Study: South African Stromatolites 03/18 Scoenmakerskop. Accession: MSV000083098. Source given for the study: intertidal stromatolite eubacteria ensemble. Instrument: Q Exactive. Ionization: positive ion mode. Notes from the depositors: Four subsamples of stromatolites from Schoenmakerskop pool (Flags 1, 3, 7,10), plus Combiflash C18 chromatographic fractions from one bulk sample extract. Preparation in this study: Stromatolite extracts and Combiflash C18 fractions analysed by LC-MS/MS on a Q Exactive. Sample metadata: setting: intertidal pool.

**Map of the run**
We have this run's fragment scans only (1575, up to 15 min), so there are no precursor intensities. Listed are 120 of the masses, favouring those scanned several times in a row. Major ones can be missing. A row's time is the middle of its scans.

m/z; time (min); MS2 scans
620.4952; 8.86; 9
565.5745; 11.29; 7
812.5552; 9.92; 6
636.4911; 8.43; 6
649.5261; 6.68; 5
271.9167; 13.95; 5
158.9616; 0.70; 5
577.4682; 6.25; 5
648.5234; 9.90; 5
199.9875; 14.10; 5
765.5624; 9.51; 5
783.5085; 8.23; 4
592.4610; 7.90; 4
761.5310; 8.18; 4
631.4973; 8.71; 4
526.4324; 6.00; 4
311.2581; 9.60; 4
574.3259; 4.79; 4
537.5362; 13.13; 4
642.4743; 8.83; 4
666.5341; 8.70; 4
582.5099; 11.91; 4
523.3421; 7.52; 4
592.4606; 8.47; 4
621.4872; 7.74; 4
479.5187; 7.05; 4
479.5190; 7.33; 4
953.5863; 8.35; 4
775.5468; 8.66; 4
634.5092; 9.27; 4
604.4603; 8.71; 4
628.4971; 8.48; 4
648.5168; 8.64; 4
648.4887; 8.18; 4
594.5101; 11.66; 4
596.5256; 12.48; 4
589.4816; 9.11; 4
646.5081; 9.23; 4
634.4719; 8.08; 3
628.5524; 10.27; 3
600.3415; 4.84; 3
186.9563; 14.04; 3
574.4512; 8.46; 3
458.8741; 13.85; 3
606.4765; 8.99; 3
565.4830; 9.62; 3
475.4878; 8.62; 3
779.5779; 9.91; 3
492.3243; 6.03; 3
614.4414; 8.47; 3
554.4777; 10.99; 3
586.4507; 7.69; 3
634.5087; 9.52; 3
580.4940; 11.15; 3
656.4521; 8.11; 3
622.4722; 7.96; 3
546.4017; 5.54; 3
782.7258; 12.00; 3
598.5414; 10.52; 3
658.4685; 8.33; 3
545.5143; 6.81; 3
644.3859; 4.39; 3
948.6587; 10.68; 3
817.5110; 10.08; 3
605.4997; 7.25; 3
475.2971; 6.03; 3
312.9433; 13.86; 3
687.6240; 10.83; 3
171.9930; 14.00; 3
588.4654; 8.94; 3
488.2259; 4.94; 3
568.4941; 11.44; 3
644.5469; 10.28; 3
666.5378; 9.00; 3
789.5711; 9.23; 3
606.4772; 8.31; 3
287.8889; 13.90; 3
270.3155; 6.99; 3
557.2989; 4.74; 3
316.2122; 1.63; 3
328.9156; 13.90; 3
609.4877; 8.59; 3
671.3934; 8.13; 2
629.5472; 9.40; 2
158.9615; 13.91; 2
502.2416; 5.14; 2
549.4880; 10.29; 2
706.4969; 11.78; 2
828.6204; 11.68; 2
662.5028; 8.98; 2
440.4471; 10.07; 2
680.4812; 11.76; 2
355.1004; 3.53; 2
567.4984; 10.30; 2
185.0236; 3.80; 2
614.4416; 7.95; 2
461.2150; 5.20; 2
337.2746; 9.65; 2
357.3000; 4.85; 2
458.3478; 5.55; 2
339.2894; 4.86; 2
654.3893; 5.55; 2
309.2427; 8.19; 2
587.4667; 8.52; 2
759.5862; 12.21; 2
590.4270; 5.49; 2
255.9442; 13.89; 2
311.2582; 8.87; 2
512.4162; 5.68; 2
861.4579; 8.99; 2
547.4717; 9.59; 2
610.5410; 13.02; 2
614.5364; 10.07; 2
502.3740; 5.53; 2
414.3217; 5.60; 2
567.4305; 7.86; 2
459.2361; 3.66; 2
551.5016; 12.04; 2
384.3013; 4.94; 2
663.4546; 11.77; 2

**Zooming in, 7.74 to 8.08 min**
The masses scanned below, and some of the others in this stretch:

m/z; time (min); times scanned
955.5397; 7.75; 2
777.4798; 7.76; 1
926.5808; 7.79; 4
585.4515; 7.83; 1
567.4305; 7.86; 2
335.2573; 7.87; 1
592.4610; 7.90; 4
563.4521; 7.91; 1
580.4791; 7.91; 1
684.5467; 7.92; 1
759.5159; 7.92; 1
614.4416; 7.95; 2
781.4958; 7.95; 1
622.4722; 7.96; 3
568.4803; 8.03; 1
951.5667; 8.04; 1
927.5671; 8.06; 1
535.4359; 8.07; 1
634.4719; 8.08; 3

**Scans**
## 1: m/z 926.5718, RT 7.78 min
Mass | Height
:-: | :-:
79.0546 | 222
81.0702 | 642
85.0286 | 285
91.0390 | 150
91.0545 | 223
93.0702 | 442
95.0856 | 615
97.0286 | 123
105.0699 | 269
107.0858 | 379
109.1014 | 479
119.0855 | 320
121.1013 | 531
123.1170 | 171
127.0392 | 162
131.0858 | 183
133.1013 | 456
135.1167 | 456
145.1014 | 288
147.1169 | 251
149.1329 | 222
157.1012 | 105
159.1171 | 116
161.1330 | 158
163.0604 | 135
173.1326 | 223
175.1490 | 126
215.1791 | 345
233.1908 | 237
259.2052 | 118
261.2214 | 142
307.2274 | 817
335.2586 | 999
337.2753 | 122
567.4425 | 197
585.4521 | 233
Small ions: 173.1326 C13H17+, 163.0604 C6H11O5+, 161.1330 C12H17+, 159.1171 C12H15+, 157.1012 C12H13+, 149.1329 C11H17+, 147.1169 C11H15+, 145.1014 C11H13+, 135.1167 C10H15+, 133.1013 C10H13+, 131.0858 C10H11+, 127.0392 C6H7O3+, 119.0855 C9H11+, 109.1014 C8H13+, 107.0858 C8H11+, 105.0699 C8H9+, 97.0286 C5H5O2+, 95.0856 C7H11+, 93.0702 C7H9+, 91.0545 C7H7+, 91.0390 C3H7O3+, 85.0286 C4H5O2+, 81.0702 C6H9+, 79.0546 C6H7+.

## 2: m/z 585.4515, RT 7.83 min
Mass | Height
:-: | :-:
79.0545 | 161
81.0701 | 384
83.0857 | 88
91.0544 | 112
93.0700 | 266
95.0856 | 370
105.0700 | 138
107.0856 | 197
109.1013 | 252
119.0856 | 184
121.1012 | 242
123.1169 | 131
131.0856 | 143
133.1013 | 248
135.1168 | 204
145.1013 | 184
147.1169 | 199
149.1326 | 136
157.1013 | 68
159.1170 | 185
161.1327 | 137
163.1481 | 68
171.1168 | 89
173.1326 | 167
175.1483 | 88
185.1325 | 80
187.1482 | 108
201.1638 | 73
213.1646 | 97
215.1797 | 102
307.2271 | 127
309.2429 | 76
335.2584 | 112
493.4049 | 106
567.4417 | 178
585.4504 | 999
Composition C37H61O5+; not identified further.
Assigned peaks: 79.0545 C6H7+; 81.0701 C6H9+; 83.0857 C6H11+; 91.0544 C7H7+; 93.0700 C7H9+; 95.0856 C7H11+; 105.0700 C8H9+; 107.0856 C8H11+; 109.1013 C8H13+; 119.0856 C9H11+; 131.0856 C10H11+; 133.1013 C10H13+; 135.1168 C10H15+; 145.1013 C11H13+; 147.1169 C11H15+; 149.1326 C11H17+; 157.1013 C12H13+; 159.1170 C12H15+; 161.1327 C12H17+; 163.1481 C12H19+; 171.1168 C13H15+; 173.1326 C13H17+; 175.1483 C13H19+; 185.1325 C14H17+; 187.1482 C14H19+; 201.1638 C15H21+; 213.1646 C16H21+; 215.1797 C16H23+; 307.2271 C19H31O3+; 309.2429 C19H33O3+; 335.2584 C21H35O3+; 493.4049 C34H53O2+ loss of C3H8O3; 567.4417 C37H59O4+ loss of H2O; 585.4504 C37H61O5+ (precursor)

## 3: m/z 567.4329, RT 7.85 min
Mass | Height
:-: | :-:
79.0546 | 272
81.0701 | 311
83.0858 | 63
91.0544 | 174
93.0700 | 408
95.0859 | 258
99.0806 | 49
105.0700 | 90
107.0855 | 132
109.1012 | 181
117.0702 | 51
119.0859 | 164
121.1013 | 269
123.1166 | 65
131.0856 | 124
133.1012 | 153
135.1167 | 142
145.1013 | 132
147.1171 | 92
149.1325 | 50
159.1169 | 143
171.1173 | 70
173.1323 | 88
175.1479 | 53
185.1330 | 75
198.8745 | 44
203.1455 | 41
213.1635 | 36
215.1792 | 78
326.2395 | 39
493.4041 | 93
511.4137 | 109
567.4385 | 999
Candidate ion formulas, none certain: C37H60O2P+, score 0.17. Small ions: 173.1323 C13H17+, 171.1173 C13H15+, 159.1169 C12H15+, 149.1325 C11H17+, 147.1171 C11H15+, 145.1013 C11H13+, 135.1167 C10H15+, 133.1012 C10H13+, 131.0856 C10H11+, 119.0859 C9H11+, 117.0702 C9H9+, 109.1012 C8H13+, 107.0855 C8H11+, 105.0700 C8H9+, 99.0806 C6H11O+, 95.0859 C7H11+, 93.0700 C7H9+, 91.0544 C7H7+, 83.0858 C6H11+, 81.0701 C6H9+, 79.0546 C6H7+.

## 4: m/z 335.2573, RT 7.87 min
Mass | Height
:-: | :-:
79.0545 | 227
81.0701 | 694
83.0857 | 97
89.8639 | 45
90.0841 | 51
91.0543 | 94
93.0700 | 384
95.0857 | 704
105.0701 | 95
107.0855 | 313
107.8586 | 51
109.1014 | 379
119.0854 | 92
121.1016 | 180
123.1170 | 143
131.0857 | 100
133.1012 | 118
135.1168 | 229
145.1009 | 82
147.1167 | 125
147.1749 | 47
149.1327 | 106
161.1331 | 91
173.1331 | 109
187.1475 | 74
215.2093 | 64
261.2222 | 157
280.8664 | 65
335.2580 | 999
Tentatively the lipid MG 18:3 (C21H36O4, [M+H-H2O]+).
Assigned peaks: 79.0545 C6H7+; 81.0701 C6H9+; 83.0857 C6H11+; 91.0543 C7H7+; 93.0700 C7H9+; 95.0857 C7H11+; 105.0701 C8H9+; 107.0855 C8H11+; 109.1014 C8H13+; 119.0854 C9H11+; 131.0857 C10H11+; 133.1012 C10H13+; 135.1168 C10H15+; 145.1009 C11H13+; 147.1167 C11H15+; 149.1327 C11H17+; 161.1331 C12H17+; 173.1331 C13H17+; 187.1475 C14H19+; 261.2222 C18H29O+ loss of C3H6O2; 335.2580 C21H35O3+ (precursor)

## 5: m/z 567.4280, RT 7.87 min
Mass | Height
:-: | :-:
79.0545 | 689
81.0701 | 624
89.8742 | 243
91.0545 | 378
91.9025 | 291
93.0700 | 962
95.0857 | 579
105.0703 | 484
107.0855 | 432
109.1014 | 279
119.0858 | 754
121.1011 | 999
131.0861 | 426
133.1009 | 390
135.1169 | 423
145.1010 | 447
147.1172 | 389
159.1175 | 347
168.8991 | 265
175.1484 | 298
Candidate ion formulas, none certain: C33H59O7+, score 0.26. Small ions: 159.1175 C12H15+, 147.1172 C11H15+, 145.1010 C11H13+, 135.1169 C10H15+, 133.1009 C10H13+, 131.0861 C10H11+, 119.0858 C9H11+, 109.1014 C8H13+, 107.0855 C8H11+, 105.0703 C8H9+, 95.0857 C7H11+, 93.0700 C7H9+, 91.0545 C7H7+, 81.0701 C6H9+, 79.0545 C6H7+.

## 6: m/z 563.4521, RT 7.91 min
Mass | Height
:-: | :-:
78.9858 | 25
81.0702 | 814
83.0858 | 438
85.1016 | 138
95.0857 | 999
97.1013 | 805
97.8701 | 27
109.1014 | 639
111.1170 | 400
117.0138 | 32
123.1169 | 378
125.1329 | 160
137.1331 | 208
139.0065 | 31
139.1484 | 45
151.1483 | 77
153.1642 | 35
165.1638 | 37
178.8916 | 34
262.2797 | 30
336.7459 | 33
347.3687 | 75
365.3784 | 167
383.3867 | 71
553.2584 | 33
Likely formula C31H62O8 ([M+H]+, ion C31H63O8+).
Assigned peaks: 81.0702 C6H9+; 83.0858 C6H11+; 85.1016 C6H13+; 95.0857 C7H11+; 97.1013 C7H13+; 109.1014 C8H13+; 111.1170 C8H15+; 125.1329 C9H17+; 137.1331 C10H17+; 139.1484 C10H19+; 151.1483 C11H19+; 365.3784 C25H49O+
Chance of each structure for C31H62O8 [M+H]+: CC(O)CCCCCCCCCCCCCCCCCCCCC(O)CCOC1OC(CO)C(O)C(O)C1O (in silico) (0.12); something else (0.88)

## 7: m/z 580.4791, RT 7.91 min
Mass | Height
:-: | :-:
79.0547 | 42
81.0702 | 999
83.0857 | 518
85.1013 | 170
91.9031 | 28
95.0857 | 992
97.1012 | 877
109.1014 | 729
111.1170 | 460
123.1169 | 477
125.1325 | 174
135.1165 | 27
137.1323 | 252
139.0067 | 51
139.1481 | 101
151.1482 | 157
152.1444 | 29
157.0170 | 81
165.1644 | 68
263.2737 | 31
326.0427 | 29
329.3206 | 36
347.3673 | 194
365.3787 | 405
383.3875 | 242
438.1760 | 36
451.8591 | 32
Appears at about the same time as scan 6, and the two masses fit one molecule, C31H62O8, as [M+H]+ there and [M+NH4]+ here. That would make the ion C31H66NO8+.
Assigned peaks: 79.0547 C6H7+; 81.0702 C6H9+; 83.0857 C6H11+; 85.1013 C6H13+; 95.0857 C7H11+; 97.1012 C7H13+; 109.1014 C8H13+; 111.1170 C8H15+; 125.1325 C9H17+; 137.1323 C10H17+; 139.1481 C10H19+; 151.1482 C11H19+; 165.1644 C12H21+; 383.3875 C25H51O2+
Chance of each structure for C31H62O8 [M+NH4]+: CC(O)CCCCCCCCCCCCCCCCCCCCC(O)CCOC1OC(CO)C(O)C(O)C1O (in silico) (0.12); something else (0.88)

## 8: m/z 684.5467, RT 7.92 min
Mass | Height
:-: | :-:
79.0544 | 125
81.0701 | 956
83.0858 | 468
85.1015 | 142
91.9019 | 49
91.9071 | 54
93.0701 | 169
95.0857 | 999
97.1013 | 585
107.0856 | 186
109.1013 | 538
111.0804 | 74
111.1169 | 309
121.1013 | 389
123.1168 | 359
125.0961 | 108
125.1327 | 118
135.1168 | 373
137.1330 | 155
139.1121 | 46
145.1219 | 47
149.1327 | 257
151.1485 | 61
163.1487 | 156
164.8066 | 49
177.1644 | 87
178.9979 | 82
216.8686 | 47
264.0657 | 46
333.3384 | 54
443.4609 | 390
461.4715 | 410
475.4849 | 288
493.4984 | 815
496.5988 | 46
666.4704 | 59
Small ions: 163.1487 C12H19+, 151.1485 C11H19+, 149.1327 C11H17+, 137.1330 C10H17+, 135.1168 C10H15+, 125.1327 C9H17+, 125.0961 C8H13O+, 111.1169 C8H15+, 111.0804 C7H11O+, 109.1013 C8H13+, 107.0856 C8H11+, 97.1013 C7H13+, 95.0857 C7H11+, 93.0701 C7H9+, 85.1015 C6H13+, 83.0858 C6H11+, 81.0701 C6H9+, 79.0544 C6H7+.

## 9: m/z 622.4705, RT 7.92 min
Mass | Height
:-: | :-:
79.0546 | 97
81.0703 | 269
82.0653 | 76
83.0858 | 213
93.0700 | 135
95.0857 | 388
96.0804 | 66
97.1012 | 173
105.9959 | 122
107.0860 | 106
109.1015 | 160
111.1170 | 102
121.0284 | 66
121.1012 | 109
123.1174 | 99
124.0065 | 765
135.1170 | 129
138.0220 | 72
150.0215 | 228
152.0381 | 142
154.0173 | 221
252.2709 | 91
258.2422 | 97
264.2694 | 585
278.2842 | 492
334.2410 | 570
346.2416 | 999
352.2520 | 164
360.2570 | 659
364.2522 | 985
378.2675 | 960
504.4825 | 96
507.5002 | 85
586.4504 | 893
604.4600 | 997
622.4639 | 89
Candidate ion formulas, none certain: C33H68NO7S+, score 0.35. Mass differences fit H2O to 604.4600, 2 H2O to 586.4504. Small ions: 135.1170 C10H15+, 111.1170 C8H15+, 109.1015 C8H13+, 107.0860 C8H11+, 97.1012 C7H13+, 96.0804 C6H10N+, 95.0857 C7H11+, 93.0700 C7H9+, 83.0858 C6H11+, 82.0653 C5H8N+, 81.0703 C6H9+, 79.0546 C6H7+.

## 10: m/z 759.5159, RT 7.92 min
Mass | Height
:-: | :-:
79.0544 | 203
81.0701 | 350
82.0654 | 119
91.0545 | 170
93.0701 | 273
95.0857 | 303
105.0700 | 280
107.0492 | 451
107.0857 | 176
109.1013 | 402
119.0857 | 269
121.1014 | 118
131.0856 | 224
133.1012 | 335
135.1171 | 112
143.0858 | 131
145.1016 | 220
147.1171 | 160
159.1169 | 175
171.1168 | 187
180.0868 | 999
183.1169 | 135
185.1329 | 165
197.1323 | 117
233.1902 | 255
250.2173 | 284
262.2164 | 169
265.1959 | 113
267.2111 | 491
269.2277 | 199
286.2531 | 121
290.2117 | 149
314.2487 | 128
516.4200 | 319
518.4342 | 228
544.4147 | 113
Candidate ion formulas, none certain: C43H71N2O9+, score 0.22. Small ions: 171.1168 C13H15+, 159.1169 C12H15+, 147.1171 C11H15+, 145.1016 C11H13+, 143.0858 C11H11+, 135.1171 C10H15+, 133.1012 C10H13+, 131.0856 C10H11+, 119.0857 C9H11+, 109.1013 C8H13+, 107.0857 C8H11+, 107.0492 C7H7O+, 105.0700 C8H9+, 95.0857 C7H11+, 93.0701 C7H9+, 91.0545 C7H7+, 82.0654 C5H8N+, 81.0701 C6H9+, 79.0544 C6H7+.

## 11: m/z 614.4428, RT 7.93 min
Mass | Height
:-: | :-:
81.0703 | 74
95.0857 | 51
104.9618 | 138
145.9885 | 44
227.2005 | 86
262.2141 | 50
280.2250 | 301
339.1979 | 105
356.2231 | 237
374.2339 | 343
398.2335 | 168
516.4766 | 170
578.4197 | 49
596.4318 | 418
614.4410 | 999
Best ion formula, uncertain: C32H65NNaO6S+.
Assigned peaks: 81.0703 C6H9+; 95.0857 C7H11+; 104.9618 H2NaO3S+; 145.9885 C2H5NNaO3S+; 227.2005 C14H27O2+; 262.2141 C15H29NNaO+; 280.2250 C15H31NNaO2+; 339.1979 C17H32NaO3S+; 356.2231 C17H35NNaO3S+; 374.2339 C17H37NNaO4S+; 398.2335 C19H37NNaO4S+; 516.4766 C32H63NNaO2+ loss of H2O4S; 596.4318 C32H63NNaO5S+ loss of H2O; 614.4410 C32H65NNaO6S+ (precursor)
Chance of each structure for C32H65NO6S [M+Na]+: CC(C)CCCCCCCCCCCC(O)C(CS(=O)(=O)O)NC(=O)C(O)CCCCCCCCCCC(C)C (0.19); something else (0.81)

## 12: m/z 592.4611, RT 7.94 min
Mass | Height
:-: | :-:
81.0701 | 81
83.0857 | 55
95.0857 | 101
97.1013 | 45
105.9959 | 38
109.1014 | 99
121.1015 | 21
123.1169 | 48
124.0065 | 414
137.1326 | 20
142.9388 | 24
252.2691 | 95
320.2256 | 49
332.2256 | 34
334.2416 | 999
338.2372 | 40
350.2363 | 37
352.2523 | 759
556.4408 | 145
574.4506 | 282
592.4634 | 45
Likely formula C32H65NO6S ([M+H]+, ion C32H66NO6S+).
Assigned peaks: 81.0701 C6H9+; 83.0857 C6H11+; 95.0857 C7H11+; 97.1013 C7H13+; 109.1014 C8H13+; 124.0065 C2H6NO3S+; 252.2691 C17H34N+; 320.2256 C16H34NO3S+; 334.2416 C17H36NO3S+; 352.2523 C17H38NO4S+; 556.4408 C32H62NO4S+ loss of 2 H2O; 574.4506 C32H64NO5S+ loss of H2O; 592.4634 C32H66NO6S+ (precursor)
Chance of each structure for C32H65NO6S [M+H]+: CC(C)CCCCCCCCCCCC(O)C(CS(=O)(=O)O)NC(=O)C(O)CCCCCCCCCCC(C)C (0.23); CCCCCCCCCCCCCCC(O)C(CS(=O)(=O)O)NC(=O)C(O)CCCCCCCCCCCCC (0.03); something else (0.74)

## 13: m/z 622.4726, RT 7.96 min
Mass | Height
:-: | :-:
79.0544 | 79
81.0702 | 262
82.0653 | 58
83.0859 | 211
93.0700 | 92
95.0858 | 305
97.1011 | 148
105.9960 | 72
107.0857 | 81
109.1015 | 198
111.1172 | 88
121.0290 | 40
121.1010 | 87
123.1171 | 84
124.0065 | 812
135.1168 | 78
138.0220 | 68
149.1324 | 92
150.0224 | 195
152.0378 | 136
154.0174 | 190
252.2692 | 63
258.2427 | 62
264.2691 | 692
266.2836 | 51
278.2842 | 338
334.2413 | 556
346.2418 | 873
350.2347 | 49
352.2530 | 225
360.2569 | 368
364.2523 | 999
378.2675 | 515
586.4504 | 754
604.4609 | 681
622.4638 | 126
Candidate ion formulas, none certain: C33H68NO7S+, score 0.33. Mass differences fit H2O to 604.4609, 2 H2O to 586.4504. Small ions: 149.1324 C11H17+, 135.1168 C10H15+, 111.1172 C8H15+, 109.1015 C8H13+, 107.0857 C8H11+, 97.1011 C7H13+, 95.0858 C7H11+, 93.0700 C7H9+, 83.0859 C6H11+, 82.0653 C5H8N+, 81.0702 C6H9+, 79.0544 C6H7+.

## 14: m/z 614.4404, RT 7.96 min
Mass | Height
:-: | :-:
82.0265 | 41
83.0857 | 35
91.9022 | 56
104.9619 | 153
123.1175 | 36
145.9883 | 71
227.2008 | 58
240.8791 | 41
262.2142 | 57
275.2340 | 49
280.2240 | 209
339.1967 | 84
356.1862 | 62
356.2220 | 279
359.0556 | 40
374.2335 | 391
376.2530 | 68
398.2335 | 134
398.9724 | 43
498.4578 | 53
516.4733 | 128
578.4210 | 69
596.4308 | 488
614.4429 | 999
Elutes with scan 12, and together they fit one molecule, C32H65NO6S, as [M+H]+ there and [M+Na]+ here. The ion is then C32H65NNaO6S+.
Assigned peaks: 82.0265 C2H5NNaO+; 83.0857 C6H11+; 104.9619 H2NaO3S+; 145.9883 C2H5NNaO3S+; 227.2008 C14H27O2+; 262.2142 C15H29NNaO+; 275.2340 C17H32NaO+; 280.2240 C15H31NNaO2+; 339.1967 C17H32NaO3S+; 356.1862 C16H31NNaO4S+; 356.2220 C17H35NNaO3S+; 374.2335 C17H37NNaO4S+; 376.2530 C19H38NO4S+; 398.2335 C19H37NNaO4S+; 596.4308 C32H63NNaO5S+ loss of H2O; 614.4429 C32H65NNaO6S+ (precursor)
Chance of each structure for C32H65NO6S [M+Na]+: CC(C)CCCCCCCCCCCC(O)C(CS(=O)(=O)O)NC(=O)C(O)CCCCCCCCCCC(C)C (0.19); something else (0.81)

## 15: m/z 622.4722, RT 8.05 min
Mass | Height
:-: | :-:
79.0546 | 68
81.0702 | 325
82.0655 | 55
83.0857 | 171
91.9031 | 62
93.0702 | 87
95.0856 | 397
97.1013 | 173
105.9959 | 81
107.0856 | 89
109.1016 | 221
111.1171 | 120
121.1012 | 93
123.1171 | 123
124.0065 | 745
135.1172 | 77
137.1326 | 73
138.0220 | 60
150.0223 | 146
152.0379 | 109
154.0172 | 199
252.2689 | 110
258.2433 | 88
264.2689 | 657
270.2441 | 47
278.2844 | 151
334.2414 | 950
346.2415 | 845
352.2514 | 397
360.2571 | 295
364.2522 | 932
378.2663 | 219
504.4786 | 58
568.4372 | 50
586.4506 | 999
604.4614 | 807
Candidate ion formulas, none certain: C33H68NO7S+, score 0.37. Mass differences fit H2O to 604.4614, 2 H2O to 586.4506. Small ions: 137.1326 C10H17+, 135.1172 C10H15+, 111.1171 C8H15+, 109.1016 C8H13+, 107.0856 C8H11+, 97.1013 C7H13+, 95.0856 C7H11+, 93.0702 C7H9+, 83.0857 C6H11+, 82.0655 C5H8N+, 81.0702 C6H9+, 79.0546 C6H7+.

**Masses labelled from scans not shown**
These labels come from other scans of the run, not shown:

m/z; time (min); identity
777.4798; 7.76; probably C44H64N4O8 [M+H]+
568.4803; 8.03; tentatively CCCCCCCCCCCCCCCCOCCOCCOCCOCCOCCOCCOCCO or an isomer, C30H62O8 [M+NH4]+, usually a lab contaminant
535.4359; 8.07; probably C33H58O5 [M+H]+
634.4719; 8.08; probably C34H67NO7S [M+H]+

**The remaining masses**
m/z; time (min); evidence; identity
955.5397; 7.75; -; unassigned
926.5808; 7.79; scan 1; unassigned
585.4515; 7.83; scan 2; C37H61O5+
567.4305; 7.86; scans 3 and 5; unassigned
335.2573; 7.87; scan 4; tentatively MG 18:3, C21H36O4 [M+H-H2O]+
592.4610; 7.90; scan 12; probably C32H65NO6S [M+H]+
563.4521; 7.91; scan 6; probably C31H62O8 [M+H]+
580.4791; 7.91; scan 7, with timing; probably [M+NH4]+ of the molecule that gives 563.4521 (C31H62O8)
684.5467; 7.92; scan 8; unassigned
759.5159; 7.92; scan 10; unassigned
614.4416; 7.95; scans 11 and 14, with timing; probably [M+Na]+ of the molecule that gives 592.4610 (C32H65NO6S)
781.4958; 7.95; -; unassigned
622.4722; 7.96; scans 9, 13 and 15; unassigned
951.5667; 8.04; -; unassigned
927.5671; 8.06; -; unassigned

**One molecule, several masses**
- At 7.90 min, 2 masses probably come from one molecule, C32H65NO6S: 592.4610 [M+H]+ and 614.4416 [M+Na]+.
- At 7.91 min, 2 masses probably come from one molecule, C31H62O8: 563.4521 [M+H]+ and 580.4791 [M+NH4]+.